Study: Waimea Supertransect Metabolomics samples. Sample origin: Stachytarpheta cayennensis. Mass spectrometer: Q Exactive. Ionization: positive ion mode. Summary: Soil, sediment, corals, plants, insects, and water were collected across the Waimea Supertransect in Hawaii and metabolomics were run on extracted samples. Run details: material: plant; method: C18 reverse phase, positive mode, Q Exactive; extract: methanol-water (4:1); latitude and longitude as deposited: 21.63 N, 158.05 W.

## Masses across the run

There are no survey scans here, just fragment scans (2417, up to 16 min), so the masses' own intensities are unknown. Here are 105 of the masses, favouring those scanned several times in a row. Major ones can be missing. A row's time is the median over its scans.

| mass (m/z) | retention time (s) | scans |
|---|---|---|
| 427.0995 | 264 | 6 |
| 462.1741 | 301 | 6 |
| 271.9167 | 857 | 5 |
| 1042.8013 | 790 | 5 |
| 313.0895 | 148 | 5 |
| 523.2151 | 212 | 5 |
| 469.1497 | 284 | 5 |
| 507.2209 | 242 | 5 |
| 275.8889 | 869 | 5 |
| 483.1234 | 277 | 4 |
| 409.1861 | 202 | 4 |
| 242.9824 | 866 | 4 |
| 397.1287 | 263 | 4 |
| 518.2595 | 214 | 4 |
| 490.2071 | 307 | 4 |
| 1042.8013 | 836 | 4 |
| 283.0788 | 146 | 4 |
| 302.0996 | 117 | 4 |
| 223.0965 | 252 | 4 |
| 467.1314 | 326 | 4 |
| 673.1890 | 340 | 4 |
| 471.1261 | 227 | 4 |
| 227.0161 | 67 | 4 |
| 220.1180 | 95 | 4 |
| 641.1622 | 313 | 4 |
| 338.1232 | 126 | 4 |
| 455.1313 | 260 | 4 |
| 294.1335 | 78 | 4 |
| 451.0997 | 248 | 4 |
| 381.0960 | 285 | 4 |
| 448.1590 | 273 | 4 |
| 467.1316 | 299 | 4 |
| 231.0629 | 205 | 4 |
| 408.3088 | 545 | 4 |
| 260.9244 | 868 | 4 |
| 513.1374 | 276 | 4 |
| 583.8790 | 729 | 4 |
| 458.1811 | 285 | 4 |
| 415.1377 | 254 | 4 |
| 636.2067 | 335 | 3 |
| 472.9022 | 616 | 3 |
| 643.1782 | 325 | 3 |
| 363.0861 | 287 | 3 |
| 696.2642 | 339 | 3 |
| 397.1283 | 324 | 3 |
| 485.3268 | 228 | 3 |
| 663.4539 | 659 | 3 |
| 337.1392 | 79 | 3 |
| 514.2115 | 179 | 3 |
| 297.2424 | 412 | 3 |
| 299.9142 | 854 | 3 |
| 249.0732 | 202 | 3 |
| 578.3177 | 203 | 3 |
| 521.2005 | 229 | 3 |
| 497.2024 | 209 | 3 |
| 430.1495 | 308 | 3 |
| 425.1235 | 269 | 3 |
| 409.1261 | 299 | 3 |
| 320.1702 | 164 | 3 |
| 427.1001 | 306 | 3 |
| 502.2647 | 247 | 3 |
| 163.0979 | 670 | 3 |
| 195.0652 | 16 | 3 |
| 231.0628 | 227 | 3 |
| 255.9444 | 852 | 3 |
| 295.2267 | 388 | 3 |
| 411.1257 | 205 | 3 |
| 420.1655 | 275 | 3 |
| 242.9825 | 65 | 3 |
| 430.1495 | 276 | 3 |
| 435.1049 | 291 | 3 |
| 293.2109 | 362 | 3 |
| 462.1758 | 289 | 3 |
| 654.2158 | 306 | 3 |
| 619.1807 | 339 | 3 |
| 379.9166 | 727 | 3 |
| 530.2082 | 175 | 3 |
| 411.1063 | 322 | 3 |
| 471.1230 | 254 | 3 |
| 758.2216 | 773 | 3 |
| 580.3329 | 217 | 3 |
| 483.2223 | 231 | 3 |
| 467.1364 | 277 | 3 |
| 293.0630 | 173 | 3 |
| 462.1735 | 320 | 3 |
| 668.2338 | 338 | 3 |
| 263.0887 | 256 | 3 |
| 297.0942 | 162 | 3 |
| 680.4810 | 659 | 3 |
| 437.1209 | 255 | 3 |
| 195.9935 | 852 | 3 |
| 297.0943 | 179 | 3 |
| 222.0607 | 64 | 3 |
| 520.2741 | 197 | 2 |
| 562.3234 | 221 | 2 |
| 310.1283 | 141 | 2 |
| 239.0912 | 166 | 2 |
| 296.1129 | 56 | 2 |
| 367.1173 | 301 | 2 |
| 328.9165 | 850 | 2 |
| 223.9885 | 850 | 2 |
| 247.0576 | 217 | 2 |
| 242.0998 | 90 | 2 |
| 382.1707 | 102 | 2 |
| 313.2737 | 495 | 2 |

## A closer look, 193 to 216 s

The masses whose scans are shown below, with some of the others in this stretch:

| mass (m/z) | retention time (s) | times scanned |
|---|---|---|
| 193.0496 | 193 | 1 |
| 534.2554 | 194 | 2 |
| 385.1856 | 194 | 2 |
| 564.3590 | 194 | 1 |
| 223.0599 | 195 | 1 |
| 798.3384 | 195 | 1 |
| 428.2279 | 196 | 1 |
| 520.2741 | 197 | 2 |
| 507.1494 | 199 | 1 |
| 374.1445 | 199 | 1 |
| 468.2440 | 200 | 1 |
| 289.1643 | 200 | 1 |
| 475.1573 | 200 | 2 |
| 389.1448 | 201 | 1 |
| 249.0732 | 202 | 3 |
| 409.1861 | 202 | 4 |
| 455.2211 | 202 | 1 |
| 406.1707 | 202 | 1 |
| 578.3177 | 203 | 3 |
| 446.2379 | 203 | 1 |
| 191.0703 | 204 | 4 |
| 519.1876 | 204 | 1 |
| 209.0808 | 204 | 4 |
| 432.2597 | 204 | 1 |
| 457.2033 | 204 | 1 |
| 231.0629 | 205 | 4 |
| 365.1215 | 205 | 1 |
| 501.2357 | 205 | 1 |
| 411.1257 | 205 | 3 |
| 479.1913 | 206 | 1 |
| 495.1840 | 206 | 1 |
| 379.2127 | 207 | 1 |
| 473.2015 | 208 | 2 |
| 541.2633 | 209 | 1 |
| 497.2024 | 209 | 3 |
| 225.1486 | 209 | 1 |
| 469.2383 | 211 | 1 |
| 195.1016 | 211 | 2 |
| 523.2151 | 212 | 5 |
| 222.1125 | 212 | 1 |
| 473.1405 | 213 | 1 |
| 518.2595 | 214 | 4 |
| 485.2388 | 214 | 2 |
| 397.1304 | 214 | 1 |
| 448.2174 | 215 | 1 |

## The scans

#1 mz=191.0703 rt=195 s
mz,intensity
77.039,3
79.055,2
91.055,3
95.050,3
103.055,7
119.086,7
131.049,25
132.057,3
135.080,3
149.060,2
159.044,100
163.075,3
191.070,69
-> Ion formula C11H11O3+; adduct and structure open.
Peak assignments:
103.055 C8H7+
119.086 C9H11+
131.049 C9H7O+
159.044 C10H7O2+
191.070 C11H11O3+ (precursor)

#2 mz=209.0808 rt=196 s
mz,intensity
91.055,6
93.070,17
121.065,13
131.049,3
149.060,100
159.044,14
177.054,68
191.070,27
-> Ion formula C11H13O4+; adduct and structure open.
Peak assignments:
91.055 C7H7+
93.070 C7H9+
121.065 C8H9O+
149.060 C9H9O2+
159.044 C10H7O2+
177.054 C10H9O3+
191.070 C11H11O3+

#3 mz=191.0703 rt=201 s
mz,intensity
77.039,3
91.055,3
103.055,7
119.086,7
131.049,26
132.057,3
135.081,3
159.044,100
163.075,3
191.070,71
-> Ion formula C11H11O3+; adduct and structure open.
Peak assignments:
103.055 C8H7+
119.086 C9H11+
131.049 C9H7O+
159.044 C10H7O2+
191.070 C11H11O3+ (precursor)

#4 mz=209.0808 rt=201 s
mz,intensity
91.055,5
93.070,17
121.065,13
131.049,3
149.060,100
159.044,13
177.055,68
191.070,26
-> Ion formula C11H13O4+; adduct and structure open.
Peak assignments:
91.055 C7H7+
93.070 C7H9+
121.065 C8H9O+
149.060 C9H9O2+
159.044 C10H7O2+
177.055 C10H9O3+
191.070 C11H11O3+

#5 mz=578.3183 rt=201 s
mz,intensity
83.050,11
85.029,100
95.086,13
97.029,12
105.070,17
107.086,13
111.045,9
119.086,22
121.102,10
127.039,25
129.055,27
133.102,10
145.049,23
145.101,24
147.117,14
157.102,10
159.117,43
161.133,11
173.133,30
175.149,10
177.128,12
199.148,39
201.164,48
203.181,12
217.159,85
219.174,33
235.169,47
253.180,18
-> Likely formula C27H44O12 ([M+NH4]+, ion C27H48NO12+).
Peak assignments:
83.050 C5H7O+
85.029 C4H5O2+
95.086 C7H11+
97.029 C5H5O2+
105.070 C8H9+
107.086 C8H11+
111.045 C6H7O2+
119.086 C9H11+
121.102 C9H13+
127.039 C6H7O3+
129.055 C6H9O3+
133.102 C10H13+
145.049 C6H9O4+
145.101 C11H13+
147.117 C11H15+
157.102 C12H13+
159.117 C12H15+
161.133 C12H17+
173.133 C13H17+
175.149 C13H19+
177.128 C12H17O+
199.148 C15H19+
201.164 C15H21+
203.181 C15H23+
217.159 C15H21O+
219.174 C15H23O+
235.169 C15H23O2+
253.180 C15H25O3+

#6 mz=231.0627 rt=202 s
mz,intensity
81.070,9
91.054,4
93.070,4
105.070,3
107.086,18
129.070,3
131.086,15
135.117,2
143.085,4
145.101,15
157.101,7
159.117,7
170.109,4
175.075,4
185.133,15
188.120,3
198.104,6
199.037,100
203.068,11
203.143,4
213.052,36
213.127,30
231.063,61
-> Likely formula C11H12O4 ([M+Na]+, ion C11H12NaO4+).
Peak assignments:
81.070 C6H9+
107.086 C8H11+
199.037 C10H8NaO3+
203.068 C10H12NaO3+
213.052 C11H10NaO3+
231.063 C11H12NaO4+ (precursor)

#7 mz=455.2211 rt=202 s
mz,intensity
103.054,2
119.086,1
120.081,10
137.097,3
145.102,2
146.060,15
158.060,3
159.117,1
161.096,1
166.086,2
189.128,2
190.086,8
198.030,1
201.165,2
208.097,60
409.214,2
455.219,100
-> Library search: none. Candidate ion formulas, none certain: C22H35N2O6S+ 0.70. The first would be C22H34N2O6S as [M+H]+. Under C22H35N2O6S+: peaks explained: 208.097 C11H14NO3+, 201.165 C15H21+, 190.086 C11H12NO2+, 166.086 C9H12NO2+, 158.060 C10H8NO+, 146.060 C9H8NO+, 137.097 C9H13O+, 120.081 C8H10N+.

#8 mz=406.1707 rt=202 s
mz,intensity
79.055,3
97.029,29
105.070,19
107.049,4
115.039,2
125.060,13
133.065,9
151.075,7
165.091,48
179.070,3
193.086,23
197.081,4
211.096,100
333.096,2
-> Likely formula C17H24O10 ([M+NH4]+, ion C17H28NO10+). Likely class: Prenol lipids.
Peak assignments:
97.029 C5H5O2+
105.070 C8H9+
107.049 C7H7O+
125.060 C7H9O2+
133.065 C9H9O+
151.075 C9H11O2+
165.091 C10H13O2+
193.086 C11H13O3+
197.081 C10H13O4+
211.096 C11H15O4+

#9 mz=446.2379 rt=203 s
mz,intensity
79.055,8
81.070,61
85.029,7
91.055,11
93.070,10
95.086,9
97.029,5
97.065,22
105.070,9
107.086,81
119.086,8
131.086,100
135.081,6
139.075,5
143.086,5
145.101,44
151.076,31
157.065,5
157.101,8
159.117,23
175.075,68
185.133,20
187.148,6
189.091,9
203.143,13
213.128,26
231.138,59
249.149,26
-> Likely formula C21H32O9 ([M+NH4]+, ion C21H36NO9+).
Peak assignments:
79.055 C6H7+
81.070 C6H9+
85.029 C4H5O2+
91.055 C7H7+
93.070 C7H9+
95.086 C7H11+
97.029 C5H5O2+
97.065 C6H9O+
105.070 C8H9+
107.086 C8H11+
119.086 C9H11+
131.086 C10H11+
135.081 C9H11O+
139.075 C8H11O2+
143.086 C11H11+
145.101 C11H13+
151.076 C9H11O2+
157.065 C11H9O+
157.101 C12H13+
159.117 C12H15+
175.075 C11H11O2+
185.133 C14H17+
187.148 C14H19+
189.091 C12H13O2+
203.143 C14H19O+
213.128 C15H17O+
231.138 C15H19O2+
249.149 C15H21O3+

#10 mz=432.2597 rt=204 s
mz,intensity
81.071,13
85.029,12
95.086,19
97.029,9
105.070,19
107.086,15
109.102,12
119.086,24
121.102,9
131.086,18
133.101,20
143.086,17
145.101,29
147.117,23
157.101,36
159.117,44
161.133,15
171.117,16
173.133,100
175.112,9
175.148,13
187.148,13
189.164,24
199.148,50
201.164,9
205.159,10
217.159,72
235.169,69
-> Likely formula C21H34O8 ([M+NH4]+, ion C21H38NO8+). Likely class: Prenol lipids.
Peak assignments:
81.071 C6H9+
85.029 C4H5O2+
95.086 C7H11+
97.029 C5H5O2+
105.070 C8H9+
107.086 C8H11+
109.102 C8H13+
119.086 C9H11+
121.102 C9H13+
131.086 C10H11+
133.101 C10H13+
143.086 C11H11+
145.101 C11H13+
147.117 C11H15+
157.101 C12H13+
159.117 C12H15+
161.133 C12H17+
171.117 C13H15+
173.133 C13H17+
175.112 C12H15O+
175.148 C13H19+
187.148 C14H19+
189.164 C14H21+
199.148 C15H19+
201.164 C15H21+
205.159 C14H21O+
217.159 C15H21O+
235.169 C15H23O2+

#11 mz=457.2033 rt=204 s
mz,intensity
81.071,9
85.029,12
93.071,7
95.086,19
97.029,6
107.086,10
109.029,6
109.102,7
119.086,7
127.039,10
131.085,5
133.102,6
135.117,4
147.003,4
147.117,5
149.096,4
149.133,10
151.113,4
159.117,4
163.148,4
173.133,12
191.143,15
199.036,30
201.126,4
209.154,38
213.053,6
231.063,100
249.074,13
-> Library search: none. No formula scored well. By mass alone: 173.133 C13H17+, 149.133 C11H17+, 133.102 C10H13+, 127.039 C6H7O3+, 119.086 C9H11+, 109.102 C8H13+, 107.086 C8H11+, 97.029 C5H5O2+, 95.086 C7H11+, 93.071 C7H9+, 85.029 C4H5O2+, 81.071 C6H9+.

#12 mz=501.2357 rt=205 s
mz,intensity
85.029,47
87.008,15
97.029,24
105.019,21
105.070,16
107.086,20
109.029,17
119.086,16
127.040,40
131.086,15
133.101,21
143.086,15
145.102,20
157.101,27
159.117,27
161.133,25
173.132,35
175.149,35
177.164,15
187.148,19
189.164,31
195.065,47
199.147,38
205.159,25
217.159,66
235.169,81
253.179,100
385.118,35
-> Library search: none. No formula scored well. By mass alone: 161.133 C12H17+, 159.117 C12H15+, 145.102 C11H13+, 143.086 C11H11+, 133.101 C10H13+, 131.086 C10H11+, 127.040 C6H7O3+, 119.086 C9H11+, 109.029 C6H5O2+, 107.086 C8H11+, 105.070 C8H9+, 105.019 C3H5O4+, 97.029 C5H5O2+, 87.008 C3H3O3+, 85.029 C4H5O2+.

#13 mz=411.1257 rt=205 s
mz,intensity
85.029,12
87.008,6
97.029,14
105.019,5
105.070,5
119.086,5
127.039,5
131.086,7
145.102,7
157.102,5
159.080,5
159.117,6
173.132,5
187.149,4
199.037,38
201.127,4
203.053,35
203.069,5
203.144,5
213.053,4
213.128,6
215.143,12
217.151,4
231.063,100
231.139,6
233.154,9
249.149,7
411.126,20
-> Appears at about the same time as scan 8, and the two masses fit one molecule, C17H24O10, as [M+NH4]+ there and [M+Na]+ here. The ion is then C17H24NaO10+.
Peak assignments:
85.029 C4H5O2+
87.008 C3H3O3+
97.029 C5H5O2+
105.019 C3H5O4+
105.070 C8H9+
119.086 C9H11+
127.039 C6H7O3+
131.086 C10H11+
145.102 C11H13+
157.102 C12H13+
159.080 C11H11O+
159.117 C12H15+
173.132 C13H17+
187.149 C14H19+
199.037 C10H8NaO3+
201.127 C14H17O+
203.053 C6H12NaO6+
203.144 C14H19O+
213.053 C11H10NaO3+
213.128 C15H17O+
215.143 C15H19O+
231.063 C11H12NaO4+
231.139 C15H19O2+
249.149 C15H21O3+
411.126 C17H24NaO10+ (precursor)
Chance of each structure for C17H24O10 [M+Na]+:
COC(=O)C1=COC(OC2OC(CO)C(O)C(O)C2O)C2C1=CCC2(C)O 0.10
not listed 0.90

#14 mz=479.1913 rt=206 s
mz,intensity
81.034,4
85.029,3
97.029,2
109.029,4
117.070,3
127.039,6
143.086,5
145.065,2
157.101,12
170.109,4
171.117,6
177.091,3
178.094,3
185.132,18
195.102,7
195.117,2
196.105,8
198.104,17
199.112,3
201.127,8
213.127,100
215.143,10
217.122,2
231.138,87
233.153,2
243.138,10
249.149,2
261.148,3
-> Ion formula C24H31O10+; adduct and structure open.
Peak assignments:
81.034 C5H5O+
109.029 C6H5O2+
127.039 C6H7O3+
143.086 C11H11+
157.101 C12H13+
171.117 C13H15+
185.132 C14H17+
195.102 C11H15O3+
198.104 C14H14O+•
201.127 C14H17O+
213.127 C15H17O+
215.143 C15H19O+
231.138 C15H19O2+
243.138 C16H19O2+

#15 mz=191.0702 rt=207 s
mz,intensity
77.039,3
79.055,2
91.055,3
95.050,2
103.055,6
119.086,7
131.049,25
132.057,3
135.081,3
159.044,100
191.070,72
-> Ion formula C11H11O3+; adduct and structure open.
Peak assignments:
103.055 C8H7+
119.086 C9H11+
131.049 C9H7O+
159.044 C10H7O2+
191.070 C11H11O3+ (precursor)

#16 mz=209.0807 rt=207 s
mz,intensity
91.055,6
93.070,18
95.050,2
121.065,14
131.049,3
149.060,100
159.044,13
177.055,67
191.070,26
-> Ion formula C11H13O4+; adduct and structure open.
Peak assignments:
91.055 C7H7+
93.070 C7H9+
121.065 C8H9O+
149.060 C9H9O2+
159.044 C10H7O2+
177.055 C10H9O3+
191.070 C11H11O3+

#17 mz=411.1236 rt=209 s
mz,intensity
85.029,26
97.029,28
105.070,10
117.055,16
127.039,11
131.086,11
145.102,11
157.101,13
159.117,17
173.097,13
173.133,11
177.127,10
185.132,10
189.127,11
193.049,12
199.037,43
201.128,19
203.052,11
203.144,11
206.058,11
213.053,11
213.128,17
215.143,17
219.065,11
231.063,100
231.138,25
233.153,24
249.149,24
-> Elutes with scan 8, and together they fit one molecule, C17H24O10, as [M+NH4]+ there and [M+Na]+ here. From this scan alone: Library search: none. No formula scored well. By mass alone: 173.133 C13H17+, 159.117 C12H15+, 157.101 C12H13+, 145.102 C11H13+, 131.086 C10H11+, 127.039 C6H7O3+, 117.055 C5H9O3+, 105.070 C8H9+, 97.029 C5H5O2+, 85.029 C4H5O2+.

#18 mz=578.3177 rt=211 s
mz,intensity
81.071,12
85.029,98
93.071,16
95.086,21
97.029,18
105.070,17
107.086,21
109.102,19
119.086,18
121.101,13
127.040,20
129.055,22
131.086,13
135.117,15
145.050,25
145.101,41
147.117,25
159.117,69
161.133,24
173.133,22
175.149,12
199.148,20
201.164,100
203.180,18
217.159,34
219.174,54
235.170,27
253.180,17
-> Likely formula C27H44O12 ([M+NH4]+, ion C27H48NO12+).
Peak assignments:
81.071 C6H9+
85.029 C4H5O2+
93.071 C7H9+
95.086 C7H11+
97.029 C5H5O2+
105.070 C8H9+
107.086 C8H11+
109.102 C8H13+
119.086 C9H11+
121.101 C9H13+
127.040 C6H7O3+
129.055 C6H9O3+
131.086 C10H11+
135.117 C10H15+
145.050 C6H9O4+
145.101 C11H13+
147.117 C11H15+
159.117 C12H15+
161.133 C12H17+
173.133 C13H17+
175.149 C13H19+
199.148 C15H19+
201.164 C15H21+
203.180 C15H23+
217.159 C15H21O+
219.174 C15H23O+
235.170 C15H23O2+
253.180 C15H25O3+

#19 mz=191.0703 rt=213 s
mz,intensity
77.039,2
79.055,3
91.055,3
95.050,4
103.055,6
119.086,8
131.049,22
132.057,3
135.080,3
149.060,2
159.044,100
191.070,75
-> Level 3: related to the [M+H-H2O]+ ion of Sinapyl alcohol, COc1cc(C=CCO)cc(OC)c1O, with -H2 (-2.0157 Da). 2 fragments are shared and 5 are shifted. Ion formula C11H11O3+. The formula is firmer than the structure.
Peak assignments:
77.039 C6H5+
79.055 C6H7+
91.055 C7H7+
95.050 C6H7O+
103.055 C8H7+
119.086 C9H11+
131.049 C9H7O+
135.080 C9H11O+
149.060 C9H9O2+
159.044 C10H7O2+
191.070 C11H11O3+ (precursor)

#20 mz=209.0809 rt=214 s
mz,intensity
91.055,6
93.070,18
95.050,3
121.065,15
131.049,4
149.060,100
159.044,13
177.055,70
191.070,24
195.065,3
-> Ion formula C11H13O4+; adduct and structure open.
Peak assignments:
91.055 C7H7+
93.070 C7H9+
121.065 C8H9O+
149.060 C9H9O2+
159.044 C10H7O2+
177.055 C10H9O3+
191.070 C11H11O3+

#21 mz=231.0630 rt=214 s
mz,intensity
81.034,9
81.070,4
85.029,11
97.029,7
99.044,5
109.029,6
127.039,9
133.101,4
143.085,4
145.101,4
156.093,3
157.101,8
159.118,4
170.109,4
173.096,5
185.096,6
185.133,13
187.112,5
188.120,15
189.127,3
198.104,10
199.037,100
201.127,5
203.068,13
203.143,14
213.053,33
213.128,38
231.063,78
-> Likely formula C11H12O4 ([M+Na]+, ion C11H12NaO4+).
Peak assignments:
81.034 C5H5O+
85.029 C4H5O2+
97.029 C5H5O2+
99.044 C5H7O2+
109.029 C6H5O2+
127.039 C6H7O3+
199.037 C10H8NaO3+
203.068 C10H12NaO3+
213.053 C11H10NaO3+
231.063 C11H12NaO4+ (precursor)

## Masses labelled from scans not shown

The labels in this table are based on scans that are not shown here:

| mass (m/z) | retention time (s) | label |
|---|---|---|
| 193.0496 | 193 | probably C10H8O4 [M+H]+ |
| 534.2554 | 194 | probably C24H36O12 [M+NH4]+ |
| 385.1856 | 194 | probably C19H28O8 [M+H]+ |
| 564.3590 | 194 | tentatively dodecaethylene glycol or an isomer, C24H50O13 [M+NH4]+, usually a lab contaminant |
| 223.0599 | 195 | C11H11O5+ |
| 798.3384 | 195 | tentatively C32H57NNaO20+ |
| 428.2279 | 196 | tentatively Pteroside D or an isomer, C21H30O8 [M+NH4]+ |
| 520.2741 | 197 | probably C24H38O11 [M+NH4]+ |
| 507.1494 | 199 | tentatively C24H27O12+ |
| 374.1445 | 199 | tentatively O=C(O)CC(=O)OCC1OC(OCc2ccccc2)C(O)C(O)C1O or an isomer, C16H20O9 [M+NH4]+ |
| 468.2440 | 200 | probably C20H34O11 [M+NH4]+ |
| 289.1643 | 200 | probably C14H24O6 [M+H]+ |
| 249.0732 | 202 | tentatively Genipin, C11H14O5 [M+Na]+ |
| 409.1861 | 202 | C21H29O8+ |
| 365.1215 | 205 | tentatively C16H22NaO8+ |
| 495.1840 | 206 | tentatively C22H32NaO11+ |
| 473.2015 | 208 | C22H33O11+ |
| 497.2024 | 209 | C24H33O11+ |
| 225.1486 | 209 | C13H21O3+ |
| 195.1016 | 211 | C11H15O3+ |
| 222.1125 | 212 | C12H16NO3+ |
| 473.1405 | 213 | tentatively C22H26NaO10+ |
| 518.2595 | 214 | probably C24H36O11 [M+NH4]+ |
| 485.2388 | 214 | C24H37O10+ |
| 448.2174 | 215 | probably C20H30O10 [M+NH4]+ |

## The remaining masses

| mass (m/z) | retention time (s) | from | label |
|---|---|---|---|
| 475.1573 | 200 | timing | probably [2M+Na]+ of the molecule that gives 249.0732 (tentatively Genipin) |
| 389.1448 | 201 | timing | probably [M+H]+ of the molecule that gives 406.1707 (C17H24O10) |
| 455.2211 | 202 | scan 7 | not assigned |
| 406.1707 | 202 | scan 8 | probably C17H24O10 [M+NH4]+ |
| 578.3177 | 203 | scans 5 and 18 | probably C27H44O12 [M+NH4]+ |
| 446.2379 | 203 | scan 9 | probably C21H32O9 [M+NH4]+ |
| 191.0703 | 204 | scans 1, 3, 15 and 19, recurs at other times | C11H11O3+ (perhaps background, or a peak's tail) |
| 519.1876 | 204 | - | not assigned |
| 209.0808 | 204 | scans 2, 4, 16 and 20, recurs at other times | C11H13O4+ (perhaps background, or a peak's tail) |
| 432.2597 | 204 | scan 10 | probably C21H34O8 [M+NH4]+ |
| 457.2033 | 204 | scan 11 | not assigned |
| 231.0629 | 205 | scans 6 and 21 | probably C11H12O4 [M+Na]+ |
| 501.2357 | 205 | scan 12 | not assigned |
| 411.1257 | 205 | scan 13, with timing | probably [M+Na]+ of the molecule that gives 406.1707 (C17H24O10) |
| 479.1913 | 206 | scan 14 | C24H31O10+ |
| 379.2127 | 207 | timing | probably [M+H-2H2O]+ of the molecule that gives 432.2597 (C21H34O8) |
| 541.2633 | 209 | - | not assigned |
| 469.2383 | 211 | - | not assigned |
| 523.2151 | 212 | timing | probably [M+Na]+ of the molecule that gives 518.2595 (C24H36O11) |
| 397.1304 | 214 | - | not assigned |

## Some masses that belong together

- At 202 s, 2 masses probably come from one molecule, tentatively Genipin (C11H14O5): 249.0732 [M+Na]+ and 475.1573 [2M+Na]+.
- At 202 s, 3 masses probably come from one molecule, C17H24O10: 406.1707 [M+NH4]+, 389.1448 [M+H]+ and 411.1257 [M+Na]+.
- At 204 s, 2 masses probably come from one molecule, C21H34O8: 432.2597 [M+NH4]+ and 379.2127 [M+H-2H2O]+.
- At 214 s, 2 masses probably come from one molecule, C24H36O11: 518.2595 [M+NH4]+ and 523.2151 [M+Na]+.